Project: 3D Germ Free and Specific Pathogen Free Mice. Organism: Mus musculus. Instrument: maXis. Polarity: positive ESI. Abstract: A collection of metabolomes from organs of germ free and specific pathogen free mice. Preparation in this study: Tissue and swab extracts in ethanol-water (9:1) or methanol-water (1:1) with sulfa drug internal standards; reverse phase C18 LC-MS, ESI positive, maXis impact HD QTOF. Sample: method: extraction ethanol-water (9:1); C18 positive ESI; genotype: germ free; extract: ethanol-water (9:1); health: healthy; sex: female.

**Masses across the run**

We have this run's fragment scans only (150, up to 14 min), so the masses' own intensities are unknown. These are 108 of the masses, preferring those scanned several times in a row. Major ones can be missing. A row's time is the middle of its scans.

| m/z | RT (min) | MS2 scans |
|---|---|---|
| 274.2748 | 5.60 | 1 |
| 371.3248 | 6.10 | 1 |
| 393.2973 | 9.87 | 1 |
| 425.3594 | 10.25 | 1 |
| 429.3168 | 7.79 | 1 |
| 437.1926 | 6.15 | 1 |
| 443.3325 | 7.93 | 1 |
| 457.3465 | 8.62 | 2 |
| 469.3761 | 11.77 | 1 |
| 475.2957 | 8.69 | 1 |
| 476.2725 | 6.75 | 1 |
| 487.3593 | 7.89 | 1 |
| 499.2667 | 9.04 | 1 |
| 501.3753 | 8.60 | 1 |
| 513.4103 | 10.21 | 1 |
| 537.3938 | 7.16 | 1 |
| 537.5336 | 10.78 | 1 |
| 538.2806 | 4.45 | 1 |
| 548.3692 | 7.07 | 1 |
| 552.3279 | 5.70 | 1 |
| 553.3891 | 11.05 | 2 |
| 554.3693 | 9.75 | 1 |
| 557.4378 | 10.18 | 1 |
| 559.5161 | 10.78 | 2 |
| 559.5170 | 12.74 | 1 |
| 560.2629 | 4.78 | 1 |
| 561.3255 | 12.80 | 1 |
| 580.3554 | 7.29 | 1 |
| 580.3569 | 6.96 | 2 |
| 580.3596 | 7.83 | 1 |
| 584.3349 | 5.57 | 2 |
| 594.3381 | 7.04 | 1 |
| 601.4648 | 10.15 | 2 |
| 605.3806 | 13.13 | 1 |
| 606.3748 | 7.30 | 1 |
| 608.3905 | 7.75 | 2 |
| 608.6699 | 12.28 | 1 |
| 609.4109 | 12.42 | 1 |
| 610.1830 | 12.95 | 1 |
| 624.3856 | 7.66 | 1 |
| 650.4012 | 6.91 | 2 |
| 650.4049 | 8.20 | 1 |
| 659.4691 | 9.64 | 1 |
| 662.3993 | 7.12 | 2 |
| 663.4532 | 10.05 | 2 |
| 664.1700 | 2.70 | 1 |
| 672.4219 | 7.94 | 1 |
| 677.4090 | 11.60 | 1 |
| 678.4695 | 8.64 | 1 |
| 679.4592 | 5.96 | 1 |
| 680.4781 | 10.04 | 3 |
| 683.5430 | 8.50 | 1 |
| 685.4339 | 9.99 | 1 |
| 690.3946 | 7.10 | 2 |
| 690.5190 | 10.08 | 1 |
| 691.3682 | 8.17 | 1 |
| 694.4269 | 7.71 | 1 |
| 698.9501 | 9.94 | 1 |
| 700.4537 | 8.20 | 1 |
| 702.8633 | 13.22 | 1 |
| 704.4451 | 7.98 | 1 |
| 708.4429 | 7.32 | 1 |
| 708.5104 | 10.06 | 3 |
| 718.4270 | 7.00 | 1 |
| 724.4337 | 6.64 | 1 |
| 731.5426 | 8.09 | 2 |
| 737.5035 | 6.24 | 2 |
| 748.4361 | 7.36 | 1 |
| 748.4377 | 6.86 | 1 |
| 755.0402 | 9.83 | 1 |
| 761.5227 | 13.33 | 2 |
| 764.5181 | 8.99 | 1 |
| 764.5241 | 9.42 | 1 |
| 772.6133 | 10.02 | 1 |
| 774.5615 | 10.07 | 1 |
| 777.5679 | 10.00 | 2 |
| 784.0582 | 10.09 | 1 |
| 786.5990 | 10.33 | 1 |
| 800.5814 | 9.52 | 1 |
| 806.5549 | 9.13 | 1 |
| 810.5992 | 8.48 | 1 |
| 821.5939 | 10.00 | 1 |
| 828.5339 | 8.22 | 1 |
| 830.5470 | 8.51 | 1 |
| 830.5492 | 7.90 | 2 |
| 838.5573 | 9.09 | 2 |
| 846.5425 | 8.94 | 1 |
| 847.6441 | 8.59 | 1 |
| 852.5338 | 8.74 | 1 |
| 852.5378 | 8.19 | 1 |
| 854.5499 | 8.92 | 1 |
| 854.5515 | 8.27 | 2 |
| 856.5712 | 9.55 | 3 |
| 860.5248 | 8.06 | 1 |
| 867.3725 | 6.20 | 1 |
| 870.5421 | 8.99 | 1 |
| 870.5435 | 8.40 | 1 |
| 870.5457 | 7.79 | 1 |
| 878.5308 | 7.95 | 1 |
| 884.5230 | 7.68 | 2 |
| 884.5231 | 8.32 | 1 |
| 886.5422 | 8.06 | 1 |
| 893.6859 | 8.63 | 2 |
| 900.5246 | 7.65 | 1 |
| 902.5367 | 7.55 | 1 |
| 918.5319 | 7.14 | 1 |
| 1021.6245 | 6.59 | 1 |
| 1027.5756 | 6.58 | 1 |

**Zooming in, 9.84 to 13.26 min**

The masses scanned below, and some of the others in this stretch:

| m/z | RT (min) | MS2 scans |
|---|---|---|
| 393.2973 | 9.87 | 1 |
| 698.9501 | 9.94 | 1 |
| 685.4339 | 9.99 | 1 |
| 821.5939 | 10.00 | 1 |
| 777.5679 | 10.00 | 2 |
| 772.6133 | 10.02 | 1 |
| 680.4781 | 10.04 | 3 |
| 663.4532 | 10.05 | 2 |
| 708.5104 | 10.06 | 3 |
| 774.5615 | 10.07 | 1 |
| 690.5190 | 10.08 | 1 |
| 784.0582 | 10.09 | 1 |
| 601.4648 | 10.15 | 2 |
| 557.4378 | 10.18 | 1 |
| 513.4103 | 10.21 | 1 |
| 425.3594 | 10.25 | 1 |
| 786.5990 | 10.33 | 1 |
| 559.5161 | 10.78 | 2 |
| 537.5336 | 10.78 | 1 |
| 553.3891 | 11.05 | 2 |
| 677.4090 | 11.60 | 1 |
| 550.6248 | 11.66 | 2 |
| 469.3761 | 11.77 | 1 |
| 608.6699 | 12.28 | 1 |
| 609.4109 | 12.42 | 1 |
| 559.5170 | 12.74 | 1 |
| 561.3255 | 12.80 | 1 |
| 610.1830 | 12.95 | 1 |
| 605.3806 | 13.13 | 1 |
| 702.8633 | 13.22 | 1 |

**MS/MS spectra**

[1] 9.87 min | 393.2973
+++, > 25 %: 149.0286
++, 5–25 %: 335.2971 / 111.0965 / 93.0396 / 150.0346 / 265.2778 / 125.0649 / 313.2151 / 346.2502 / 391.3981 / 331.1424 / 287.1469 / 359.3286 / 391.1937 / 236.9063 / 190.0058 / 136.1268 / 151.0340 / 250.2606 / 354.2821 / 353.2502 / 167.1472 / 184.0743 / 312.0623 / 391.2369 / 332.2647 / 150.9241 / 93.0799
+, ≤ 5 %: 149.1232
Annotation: Tentative composition C22H42NaO4+. A better scan would help confirm this. Some main peaks are unassigned, so the spectrum may be mixed.

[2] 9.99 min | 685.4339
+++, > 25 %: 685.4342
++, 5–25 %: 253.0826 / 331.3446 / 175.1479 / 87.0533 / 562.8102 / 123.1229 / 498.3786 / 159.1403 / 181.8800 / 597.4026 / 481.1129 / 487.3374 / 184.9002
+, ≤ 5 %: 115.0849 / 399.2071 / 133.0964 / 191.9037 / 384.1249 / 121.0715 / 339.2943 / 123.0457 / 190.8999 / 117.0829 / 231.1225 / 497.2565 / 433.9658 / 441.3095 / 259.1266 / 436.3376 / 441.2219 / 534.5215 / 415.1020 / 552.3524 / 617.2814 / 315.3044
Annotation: Composition C42H63NaO4P+; not identified further. Another ion of the same compound would help confirm this.

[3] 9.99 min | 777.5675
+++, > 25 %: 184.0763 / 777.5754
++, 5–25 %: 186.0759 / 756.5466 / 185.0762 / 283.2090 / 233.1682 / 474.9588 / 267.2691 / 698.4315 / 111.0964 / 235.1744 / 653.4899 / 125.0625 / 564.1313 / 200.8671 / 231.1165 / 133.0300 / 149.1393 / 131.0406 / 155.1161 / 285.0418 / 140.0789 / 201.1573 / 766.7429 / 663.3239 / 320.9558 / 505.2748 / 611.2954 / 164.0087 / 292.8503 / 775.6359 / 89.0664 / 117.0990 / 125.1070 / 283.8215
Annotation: Unassigned.

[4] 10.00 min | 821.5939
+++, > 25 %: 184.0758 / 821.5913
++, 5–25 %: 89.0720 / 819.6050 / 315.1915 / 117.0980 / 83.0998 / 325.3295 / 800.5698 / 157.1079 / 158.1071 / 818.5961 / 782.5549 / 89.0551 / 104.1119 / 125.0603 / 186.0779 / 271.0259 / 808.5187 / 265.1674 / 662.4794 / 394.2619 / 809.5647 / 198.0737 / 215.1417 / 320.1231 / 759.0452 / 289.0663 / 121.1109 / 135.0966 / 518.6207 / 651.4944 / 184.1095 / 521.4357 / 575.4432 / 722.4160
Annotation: No annotation.

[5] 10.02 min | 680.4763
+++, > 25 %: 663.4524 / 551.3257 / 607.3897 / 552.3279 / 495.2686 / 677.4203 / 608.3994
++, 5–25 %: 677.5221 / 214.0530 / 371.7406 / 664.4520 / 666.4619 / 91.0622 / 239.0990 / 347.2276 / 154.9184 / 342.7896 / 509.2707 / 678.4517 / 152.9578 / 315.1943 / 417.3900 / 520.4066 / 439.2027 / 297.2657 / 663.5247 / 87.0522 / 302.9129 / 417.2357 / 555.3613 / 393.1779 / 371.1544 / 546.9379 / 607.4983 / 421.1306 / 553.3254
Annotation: Fragments: 663.4524 C42H64O4P+, 607.3897 C38H56O4P+, 551.3257 C34H48O4P+. Tentatively Tris(2,4-di-tert-butylphenyl)phosphate, CC(C)(C)c1ccc(OP(=O)(Oc2ccc(C(C)(C)C)cc2C(C)(C)C)Oc2ccc(C(C)(C)C)cc2C(C)(C)C)c(C(C)(C)C)c1 or a related isomer (C42H63O4P, [M+NH4]+).

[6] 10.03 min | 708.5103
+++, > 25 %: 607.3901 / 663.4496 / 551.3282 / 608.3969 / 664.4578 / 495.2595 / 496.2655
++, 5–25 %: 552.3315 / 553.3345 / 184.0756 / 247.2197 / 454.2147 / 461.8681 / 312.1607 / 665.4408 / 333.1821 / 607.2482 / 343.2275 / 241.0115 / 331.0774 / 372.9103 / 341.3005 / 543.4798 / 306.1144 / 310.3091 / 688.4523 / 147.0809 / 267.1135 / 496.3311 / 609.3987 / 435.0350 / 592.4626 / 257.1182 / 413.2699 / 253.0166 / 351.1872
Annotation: Tentative composition C49H67NNaO+. A better scan would help confirm this. (p = 0.76)

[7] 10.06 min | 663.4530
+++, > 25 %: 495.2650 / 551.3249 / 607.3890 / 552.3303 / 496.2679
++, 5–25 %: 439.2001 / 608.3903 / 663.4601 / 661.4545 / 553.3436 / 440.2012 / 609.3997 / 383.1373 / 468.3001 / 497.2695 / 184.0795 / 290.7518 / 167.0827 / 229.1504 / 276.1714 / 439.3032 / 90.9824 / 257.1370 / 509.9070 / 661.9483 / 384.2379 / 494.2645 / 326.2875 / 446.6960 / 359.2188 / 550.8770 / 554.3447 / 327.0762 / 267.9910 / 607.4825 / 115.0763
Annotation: Comes out with scan 5, and the two masses fit one molecule, C42H63O4P, as [M+NH4]+ there and [M+H]+ here. Assigned ions: 607.3890 C38H56O4P+, 553.3436 C34H50O4P+, 495.2650 C30H40O4P+. [M+H]+ of C42H63O4P, probably Tris(2,4-di-tert-butylphenyl)phosphate, CC(C)(C)c1ccc(OP(=O)(Oc2ccc(C(C)(C)C)cc2C(C)(C)C)Oc2ccc(C(C)(C)C)cc2C(C)(C)C)c(C(C)(C)C)c1.

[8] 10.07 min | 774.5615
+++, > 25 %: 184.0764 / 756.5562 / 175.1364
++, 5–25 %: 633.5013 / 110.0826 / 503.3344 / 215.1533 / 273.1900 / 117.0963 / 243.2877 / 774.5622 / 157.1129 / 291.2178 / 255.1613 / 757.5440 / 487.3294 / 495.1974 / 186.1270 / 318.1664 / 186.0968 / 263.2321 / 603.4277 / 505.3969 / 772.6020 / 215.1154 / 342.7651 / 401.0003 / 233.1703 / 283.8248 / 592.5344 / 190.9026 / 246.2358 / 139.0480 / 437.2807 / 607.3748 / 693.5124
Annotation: Assigned ions: 756.5562 C42H79NO8P+, 633.5013 C39H70O4P+, 503.3344 C23H52O9P+, 318.1664 C11H29NO7P+, 291.2178 C15H31O5+, 186.1270 C13H16N+. Tentative composition C42H81NO9P+. (p = 0.59)

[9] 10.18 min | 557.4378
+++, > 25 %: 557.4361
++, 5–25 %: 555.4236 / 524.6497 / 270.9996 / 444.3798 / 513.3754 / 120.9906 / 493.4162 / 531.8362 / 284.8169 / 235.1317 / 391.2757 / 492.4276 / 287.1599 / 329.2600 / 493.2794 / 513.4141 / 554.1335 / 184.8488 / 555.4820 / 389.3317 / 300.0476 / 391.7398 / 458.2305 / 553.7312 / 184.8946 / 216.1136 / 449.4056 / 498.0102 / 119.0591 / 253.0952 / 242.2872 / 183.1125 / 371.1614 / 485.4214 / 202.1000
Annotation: Tentative composition C30H62NaO7+. Another ion of the same compound would help confirm this.

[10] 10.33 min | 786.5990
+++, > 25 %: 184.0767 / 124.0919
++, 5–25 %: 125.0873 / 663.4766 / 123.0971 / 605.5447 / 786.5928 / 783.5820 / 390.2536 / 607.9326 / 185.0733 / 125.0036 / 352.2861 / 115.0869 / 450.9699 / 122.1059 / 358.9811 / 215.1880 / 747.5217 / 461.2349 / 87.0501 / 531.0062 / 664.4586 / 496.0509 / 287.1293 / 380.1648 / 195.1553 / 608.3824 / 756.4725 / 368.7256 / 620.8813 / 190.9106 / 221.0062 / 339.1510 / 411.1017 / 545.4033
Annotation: Assigned ions: 352.2861 C21H38NO3+, 287.1293 C17H19O4+. Tentative composition C44H85NO8P+.

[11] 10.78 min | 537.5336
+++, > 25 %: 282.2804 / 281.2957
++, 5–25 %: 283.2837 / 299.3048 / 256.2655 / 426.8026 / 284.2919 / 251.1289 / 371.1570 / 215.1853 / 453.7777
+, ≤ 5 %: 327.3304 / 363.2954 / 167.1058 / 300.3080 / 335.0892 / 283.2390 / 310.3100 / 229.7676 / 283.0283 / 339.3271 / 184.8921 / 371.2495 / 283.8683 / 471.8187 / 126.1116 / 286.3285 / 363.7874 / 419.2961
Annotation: Fragment formulas: 310.3100 C20H40NO+, 299.3048 C18H39N2O+, 283.2390 C16H31N2O2+, 282.2804 C18H36NO+, 281.2957 C18H37N2+, 167.1058 C10H15O2+. C34H69N2O2+; most likely C34H68N2O2 as [M+H]+. No structure assigned. (p = 0.78).
Possible structures for C34H68N2O2 [M+H]+ (probability): N-[2-(hexadecanoylamino)ethyl]hexadecanamide, CCCCCCCCCCCCCCCC(=O)NCCNC(=O)CCCCCCCCCCCCCCC (0.32) | 2-hexyl-N-[2-(2-hexyldecanoylamino)ethyl]decanamide, CCCCCCCCC(CCCCCC)C(=O)NCCNC(=O)C(CCCCCC)CCCCCCCC (0.05) | none of these (0.63)

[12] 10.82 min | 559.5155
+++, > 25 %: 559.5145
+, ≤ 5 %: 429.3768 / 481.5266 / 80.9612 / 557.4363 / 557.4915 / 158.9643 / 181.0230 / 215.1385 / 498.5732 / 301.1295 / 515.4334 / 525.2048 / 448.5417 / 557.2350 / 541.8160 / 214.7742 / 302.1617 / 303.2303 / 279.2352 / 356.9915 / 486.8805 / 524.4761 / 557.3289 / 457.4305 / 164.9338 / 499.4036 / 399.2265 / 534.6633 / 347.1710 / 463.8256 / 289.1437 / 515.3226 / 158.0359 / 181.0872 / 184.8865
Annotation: Comes out with scan 11, and the two masses fit one molecule, C34H68N2O2, as [M+H]+ there and [M+Na]+ here. The ion is then C34H68N2NaO2+.

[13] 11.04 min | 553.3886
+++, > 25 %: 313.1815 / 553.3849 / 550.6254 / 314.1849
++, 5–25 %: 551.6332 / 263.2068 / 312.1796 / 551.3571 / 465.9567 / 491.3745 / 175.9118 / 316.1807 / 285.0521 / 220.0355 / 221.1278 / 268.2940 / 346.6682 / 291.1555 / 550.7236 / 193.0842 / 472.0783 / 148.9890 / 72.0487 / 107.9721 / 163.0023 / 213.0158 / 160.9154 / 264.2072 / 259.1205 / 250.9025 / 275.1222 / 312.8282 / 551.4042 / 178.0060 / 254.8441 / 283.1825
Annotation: Tentatively vitamin e succinate, Cc1c(C)c2c(c(C)c1OC(=O)CCC(=O)O)CCC(C)(CCCC(C)CCCC(C)CCCC(C)C)O2 or a related isomer (C33H54O5, [M+Na]+). A better scan would help confirm this. (p = 0.55)

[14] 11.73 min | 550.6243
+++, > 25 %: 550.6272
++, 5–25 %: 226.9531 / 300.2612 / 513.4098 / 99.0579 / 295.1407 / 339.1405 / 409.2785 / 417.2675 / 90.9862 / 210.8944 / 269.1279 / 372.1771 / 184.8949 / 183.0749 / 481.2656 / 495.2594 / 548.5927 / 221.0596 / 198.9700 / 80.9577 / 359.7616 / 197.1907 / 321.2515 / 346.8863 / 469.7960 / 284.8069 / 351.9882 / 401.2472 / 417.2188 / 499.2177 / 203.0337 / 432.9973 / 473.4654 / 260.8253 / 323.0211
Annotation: Tentative composition C38H80N+. A better scan would help confirm this. Some main peaks are unassigned, so the spectrum may be mixed.

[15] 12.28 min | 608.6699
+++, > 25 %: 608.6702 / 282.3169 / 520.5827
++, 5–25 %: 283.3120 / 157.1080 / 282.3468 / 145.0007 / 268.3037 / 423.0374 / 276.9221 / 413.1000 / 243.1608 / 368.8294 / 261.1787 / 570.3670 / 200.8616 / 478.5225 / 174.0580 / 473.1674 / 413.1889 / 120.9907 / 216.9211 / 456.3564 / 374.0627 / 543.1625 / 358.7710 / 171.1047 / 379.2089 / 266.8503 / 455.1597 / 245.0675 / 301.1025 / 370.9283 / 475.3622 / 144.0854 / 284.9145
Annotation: Fragments: 520.5827 C36H74N+, 282.3169 C19H40N+. Tentative composition C41H86NO+. Some main peaks are unassigned, so the spectrum may be mixed.

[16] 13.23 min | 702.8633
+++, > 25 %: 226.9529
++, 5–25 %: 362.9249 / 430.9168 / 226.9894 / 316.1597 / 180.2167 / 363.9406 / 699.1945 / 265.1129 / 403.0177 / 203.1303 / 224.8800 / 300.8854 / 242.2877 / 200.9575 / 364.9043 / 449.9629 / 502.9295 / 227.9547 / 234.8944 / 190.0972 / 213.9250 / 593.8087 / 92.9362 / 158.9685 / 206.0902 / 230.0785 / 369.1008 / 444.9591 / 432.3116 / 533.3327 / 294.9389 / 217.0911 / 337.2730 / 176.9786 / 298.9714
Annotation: Reads as salt cluster ion. A better scan would help confirm this. (p = 0.89)

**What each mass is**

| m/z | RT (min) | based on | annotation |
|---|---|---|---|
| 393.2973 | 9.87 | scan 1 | tentatively C22H42NaO4+ (the spectrum may be mixed) |
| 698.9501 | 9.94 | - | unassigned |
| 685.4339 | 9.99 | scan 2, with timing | probably [M+Na]+ of the molecule that gives 663.4532 (likely Tris(2,4-di-tert-butylphenyl)phosphate), usually a lab contaminant |
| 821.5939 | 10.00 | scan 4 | unassigned |
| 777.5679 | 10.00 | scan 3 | unassigned |
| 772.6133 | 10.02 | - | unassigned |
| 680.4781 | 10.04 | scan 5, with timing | probably [M+NH4]+ of the molecule that gives 663.4532 (likely Tris(2,4-di-tert-butylphenyl)phosphate), usually a lab contaminant |
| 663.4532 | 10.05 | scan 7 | likely Tris(2,4-di-tert-butylphenyl)phosphate, C42H63O4P [M+H]+, usually a lab contaminant |
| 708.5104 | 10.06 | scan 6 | tentatively C49H67NNaO+ |
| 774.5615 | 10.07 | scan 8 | tentatively C42H81NO9P+ |
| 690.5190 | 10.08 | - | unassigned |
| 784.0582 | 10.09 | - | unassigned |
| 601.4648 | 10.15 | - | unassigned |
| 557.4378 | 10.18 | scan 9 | tentatively C30H62NaO7+ |
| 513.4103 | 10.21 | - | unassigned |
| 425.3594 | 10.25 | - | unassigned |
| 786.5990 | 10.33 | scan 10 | tentatively C44H85NO8P+ |
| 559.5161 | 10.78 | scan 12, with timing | probably [M+Na]+ of the molecule that gives 537.5336 (C34H68N2O2) |
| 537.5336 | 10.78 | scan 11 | probably C34H68N2O2 [M+H]+ |
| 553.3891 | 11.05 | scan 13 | tentatively vitamin e succinate or an isomer, C33H54O5 [M+Na]+ |
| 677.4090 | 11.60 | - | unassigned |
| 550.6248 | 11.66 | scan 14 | tentatively C38H80N+ (the spectrum may be mixed) |
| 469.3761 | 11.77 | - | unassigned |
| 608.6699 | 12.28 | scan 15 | tentatively C41H86NO+ (the spectrum may be mixed) |
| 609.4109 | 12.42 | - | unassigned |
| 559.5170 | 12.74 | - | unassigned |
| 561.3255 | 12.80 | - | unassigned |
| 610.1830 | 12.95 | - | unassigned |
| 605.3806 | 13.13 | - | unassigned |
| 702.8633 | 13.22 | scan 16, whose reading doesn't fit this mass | unassigned |

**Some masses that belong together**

- At 10.05 min, 3 masses probably come from one molecule, likely Tris(2,4-di-tert-butylphenyl)phosphate (C42H63O4P), usually a lab contaminant: 663.4532 [M+H]+, 685.4339 [M+Na]+ and 680.4781 [M+NH4]+.
- At 10.78 min, 2 masses probably come from one molecule, C34H68N2O2: 537.5336 [M+H]+ and 559.5161 [M+Na]+.